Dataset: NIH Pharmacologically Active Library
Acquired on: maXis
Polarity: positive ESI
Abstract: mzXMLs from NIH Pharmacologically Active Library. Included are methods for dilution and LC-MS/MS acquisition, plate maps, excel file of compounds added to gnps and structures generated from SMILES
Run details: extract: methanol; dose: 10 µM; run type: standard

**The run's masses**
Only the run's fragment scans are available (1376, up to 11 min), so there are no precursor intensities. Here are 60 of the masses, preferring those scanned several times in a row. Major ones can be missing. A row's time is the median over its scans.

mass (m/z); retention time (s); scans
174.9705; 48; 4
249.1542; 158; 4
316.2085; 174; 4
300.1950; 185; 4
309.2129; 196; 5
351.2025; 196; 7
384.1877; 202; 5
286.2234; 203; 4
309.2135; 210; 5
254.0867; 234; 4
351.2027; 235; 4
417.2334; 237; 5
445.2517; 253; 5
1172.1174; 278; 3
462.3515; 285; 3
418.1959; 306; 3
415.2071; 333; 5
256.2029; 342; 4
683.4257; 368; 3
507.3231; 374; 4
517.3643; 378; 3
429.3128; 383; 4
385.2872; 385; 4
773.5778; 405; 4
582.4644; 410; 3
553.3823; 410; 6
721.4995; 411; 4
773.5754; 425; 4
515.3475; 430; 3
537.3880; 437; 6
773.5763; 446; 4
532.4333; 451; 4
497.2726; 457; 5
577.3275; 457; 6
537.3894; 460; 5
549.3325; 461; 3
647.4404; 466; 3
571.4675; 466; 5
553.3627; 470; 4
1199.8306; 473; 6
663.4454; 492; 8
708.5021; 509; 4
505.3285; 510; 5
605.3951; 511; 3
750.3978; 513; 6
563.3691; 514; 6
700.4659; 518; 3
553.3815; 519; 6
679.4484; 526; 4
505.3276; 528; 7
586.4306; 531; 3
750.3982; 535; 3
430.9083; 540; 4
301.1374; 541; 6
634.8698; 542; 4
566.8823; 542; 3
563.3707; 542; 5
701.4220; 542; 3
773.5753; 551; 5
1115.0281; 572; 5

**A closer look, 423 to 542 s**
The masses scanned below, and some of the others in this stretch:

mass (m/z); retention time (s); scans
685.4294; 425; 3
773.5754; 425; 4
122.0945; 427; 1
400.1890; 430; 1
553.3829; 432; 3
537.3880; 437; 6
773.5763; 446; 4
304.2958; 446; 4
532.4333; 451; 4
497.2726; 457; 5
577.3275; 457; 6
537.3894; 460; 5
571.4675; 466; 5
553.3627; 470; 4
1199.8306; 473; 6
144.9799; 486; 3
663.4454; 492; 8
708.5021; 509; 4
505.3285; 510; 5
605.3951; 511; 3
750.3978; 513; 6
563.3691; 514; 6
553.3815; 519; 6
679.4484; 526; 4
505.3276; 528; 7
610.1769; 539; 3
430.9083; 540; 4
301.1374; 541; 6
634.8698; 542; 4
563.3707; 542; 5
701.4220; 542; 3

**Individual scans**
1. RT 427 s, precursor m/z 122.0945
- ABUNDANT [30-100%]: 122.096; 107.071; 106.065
Tentatively N,N-Dimethylaniline, CN(C)c1ccccc1 (C8H11N, [M+H]+).
Peak assignments: 122.096 C8H12N+ precursor; 106.065 C7H8N+ (CH4 lost)
Possible structures for C8H11N [M+H]+ (probability): N,N-Dimethylaniline, CN(C)c1ccccc1 58%; 2,4,6-Trimethylpyridine, Cc1cc(C)nc(C)c1 5%; other 37%

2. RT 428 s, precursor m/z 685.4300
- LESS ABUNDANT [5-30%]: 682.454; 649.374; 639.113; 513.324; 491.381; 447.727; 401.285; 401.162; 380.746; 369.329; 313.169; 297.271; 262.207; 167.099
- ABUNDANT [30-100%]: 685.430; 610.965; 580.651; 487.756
Best ion formula, uncertain: C42H63NaO4P+. This ion alone may not settle the call.

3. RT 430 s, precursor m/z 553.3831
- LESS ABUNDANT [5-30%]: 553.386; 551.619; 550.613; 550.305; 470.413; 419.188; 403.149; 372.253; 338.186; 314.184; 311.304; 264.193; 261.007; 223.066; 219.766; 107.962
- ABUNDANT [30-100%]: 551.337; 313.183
Best ion formula, uncertain: C33H54NaO5+. A better scan would help confirm this. Much of the strong signal is not assigned to this ion.

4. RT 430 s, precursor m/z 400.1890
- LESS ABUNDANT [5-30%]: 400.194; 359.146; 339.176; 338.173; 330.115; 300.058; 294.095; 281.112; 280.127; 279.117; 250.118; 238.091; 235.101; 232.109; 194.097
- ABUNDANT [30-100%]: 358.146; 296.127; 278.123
[M+H]+ of C23H29NO3S; a weak lead is CCCOC(=O)c1c(-c2ccccc2)nc(CC)c(C(=O)SCC)c1CCC or something close to it.
Peak assignments: 400.194 C23H30NO3S+ precursor; 358.146 C20H24NO3S+ (C3H6 lost); 339.176 C22H27OS+ (CH3NO2 lost); 338.173 C21H24NO3+ (C2H6S lost); 330.115 C18H20NO3S+ (C5H10 lost); 279.117 C19H19S+; 278.123 C15H20NO2S+; 238.091 C12H16NO2S+; 194.097 C14H12N+
Possible structures for C23H29NO3S [M+H]+ (probability): CCCOC(=O)c1c(-c2ccccc2)nc(CC)c(C(=O)SCC)c1CCC 40%; other 60%

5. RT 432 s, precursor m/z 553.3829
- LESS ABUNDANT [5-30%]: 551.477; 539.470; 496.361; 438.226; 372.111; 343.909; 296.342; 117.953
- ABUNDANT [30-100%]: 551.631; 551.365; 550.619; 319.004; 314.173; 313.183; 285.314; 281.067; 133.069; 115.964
Best ion formula, uncertain: C33H54NaO5+. A better scan would help confirm this. Much of the strong signal is not assigned to this ion.

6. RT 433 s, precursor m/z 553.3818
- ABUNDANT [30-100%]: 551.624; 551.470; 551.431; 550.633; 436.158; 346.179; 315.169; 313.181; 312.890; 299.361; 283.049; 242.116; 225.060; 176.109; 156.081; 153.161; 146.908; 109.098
Best ion formula, uncertain: C33H54NaO5+. A better scan would help confirm this. Much of the strong signal is not assigned to this ion.

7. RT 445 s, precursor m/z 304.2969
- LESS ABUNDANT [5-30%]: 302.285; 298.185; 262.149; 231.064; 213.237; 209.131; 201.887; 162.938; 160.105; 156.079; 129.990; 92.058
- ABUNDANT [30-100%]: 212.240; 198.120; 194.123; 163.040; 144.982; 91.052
Best ion formula, uncertain: C21H38N+. Much of the strong signal is not assigned to this ion.

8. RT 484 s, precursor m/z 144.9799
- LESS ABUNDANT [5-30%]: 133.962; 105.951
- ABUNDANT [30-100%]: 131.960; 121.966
Reads as inorganic or metal-containing ion. A better scan would help confirm this.

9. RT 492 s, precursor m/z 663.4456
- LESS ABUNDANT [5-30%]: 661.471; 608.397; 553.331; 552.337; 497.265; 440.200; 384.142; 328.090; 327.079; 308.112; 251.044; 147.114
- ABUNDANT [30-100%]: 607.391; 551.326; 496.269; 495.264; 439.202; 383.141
Likely Tris(2,4-di-tert-butylphenyl)phosphate, CC(C)(C)c1ccc(OP(=O)(Oc2ccc(C(C)(C)C)cc2C(C)(C)C)Oc2ccc(C(C)(C)C)cc2C(C)(C)C)c(C(C)(C)C)c1 (C42H63O4P, [M+H]+).
Peak assignments: 607.391 C38H56O4P+ (C4H8 lost); 551.326 C34H48O4P+; 495.264 C30H40O4P+; 439.202 C26H32O4P+; 383.141 C22H24O4P+; 251.044 C12H12O4P+
Possible structures for C42H63O4P [M+H]+ (probability): Tris(2,4-di-tert-butylphenyl)phosphate, CC(C)(C)c1ccc(OP(=O)(Oc2ccc(C(C)(C)C)cc2C(C)(C)C)Oc2ccc(C(C)(C)C)cc2C(C)(C)C)c(C(C)(C)C)c1 81%; other 19%

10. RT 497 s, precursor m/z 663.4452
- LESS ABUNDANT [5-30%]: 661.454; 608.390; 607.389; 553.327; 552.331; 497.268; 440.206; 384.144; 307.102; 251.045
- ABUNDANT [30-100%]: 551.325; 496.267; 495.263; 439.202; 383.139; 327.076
Likely Tris(2,4-di-tert-butylphenyl)phosphate, CC(C)(C)c1ccc(OP(=O)(Oc2ccc(C(C)(C)C)cc2C(C)(C)C)Oc2ccc(C(C)(C)C)cc2C(C)(C)C)c(C(C)(C)C)c1 (C42H63O4P, [M+H]+). Class: Organic phosphoric acids and derivatives.
Peak assignments: 607.389 C38H56O4P+ (C4H8 lost); 551.325 C34H48O4P+; 495.263 C30H40O4P+; 439.202 C26H32O4P+; 383.139 C22H24O4P+; 327.076 C18H16O4P+; 251.045 C12H12O4P+
Possible structures for C42H63O4P [M+H]+ (probability): Tris(2,4-di-tert-butylphenyl)phosphate, CC(C)(C)c1ccc(OP(=O)(Oc2ccc(C(C)(C)C)cc2C(C)(C)C)Oc2ccc(C(C)(C)C)cc2C(C)(C)C)c(C(C)(C)C)c1 82%; other 18%

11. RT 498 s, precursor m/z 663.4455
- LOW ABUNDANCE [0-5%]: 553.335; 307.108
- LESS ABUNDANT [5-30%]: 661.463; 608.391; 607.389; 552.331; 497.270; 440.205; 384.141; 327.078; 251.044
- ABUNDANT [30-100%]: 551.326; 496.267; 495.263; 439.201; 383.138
Likely Tris(2,4-di-tert-butylphenyl)phosphate, CC(C)(C)c1ccc(OP(=O)(Oc2ccc(C(C)(C)C)cc2C(C)(C)C)Oc2ccc(C(C)(C)C)cc2C(C)(C)C)c(C(C)(C)C)c1 (C42H63O4P, [M+H]+). Class: Organic phosphoric acids and derivatives.
Peak assignments: 607.389 C38H56O4P+ (C4H8 lost); 551.326 C34H48O4P+; 495.263 C30H40O4P+; 439.201 C26H32O4P+; 383.138 C22H24O4P+; 251.044 C12H12O4P+
Possible structures for C42H63O4P [M+H]+ (probability): Tris(2,4-di-tert-butylphenyl)phosphate, CC(C)(C)c1ccc(OP(=O)(Oc2ccc(C(C)(C)C)cc2C(C)(C)C)Oc2ccc(C(C)(C)C)cc2C(C)(C)C)c(C(C)(C)C)c1 83%; other 17%

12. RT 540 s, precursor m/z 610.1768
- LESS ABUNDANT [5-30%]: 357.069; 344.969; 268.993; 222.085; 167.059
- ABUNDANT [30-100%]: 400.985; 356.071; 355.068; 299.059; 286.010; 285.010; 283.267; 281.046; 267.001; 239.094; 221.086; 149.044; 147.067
Best ion formula, uncertain: C27H32NO15+.
Peak assignments: 299.059 C9H15O11+; 285.010 C7H9O12+; 149.044 C5H9O5+

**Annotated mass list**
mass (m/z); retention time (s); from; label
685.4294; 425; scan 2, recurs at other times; tentatively C42H63NaO4P+ (perhaps background, or a peak's tail)
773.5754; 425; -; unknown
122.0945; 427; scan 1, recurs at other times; tentatively N,N-Dimethylaniline, C8H11N [M+H]+, usually a lab contaminant (perhaps background, or a peak's tail)
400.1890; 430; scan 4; tentatively CCCOC(=O)c1c(-c2ccccc2)nc(CC)c(C(=O)SCC)c1CCC or an isomer, C23H29NO3S [M+H]+
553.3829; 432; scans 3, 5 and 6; tentatively C33H54NaO5+ (the spectrum may be mixed)
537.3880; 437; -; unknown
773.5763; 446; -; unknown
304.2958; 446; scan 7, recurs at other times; tentatively C21H38N+ (the spectrum may be mixed) (perhaps background, or a peak's tail)
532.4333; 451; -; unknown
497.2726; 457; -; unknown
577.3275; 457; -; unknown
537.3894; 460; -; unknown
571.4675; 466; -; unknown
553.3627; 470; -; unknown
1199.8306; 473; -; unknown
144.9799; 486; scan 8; probably an inorganic or metal-containing ion
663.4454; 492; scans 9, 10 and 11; likely Tris(2,4-di-tert-butylphenyl)phosphate, C42H63O4P [M+H]+, usually a lab contaminant
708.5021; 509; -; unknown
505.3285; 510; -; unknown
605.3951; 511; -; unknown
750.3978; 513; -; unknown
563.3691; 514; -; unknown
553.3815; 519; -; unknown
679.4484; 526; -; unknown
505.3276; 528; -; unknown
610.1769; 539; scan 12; tentatively C27H32NO15+
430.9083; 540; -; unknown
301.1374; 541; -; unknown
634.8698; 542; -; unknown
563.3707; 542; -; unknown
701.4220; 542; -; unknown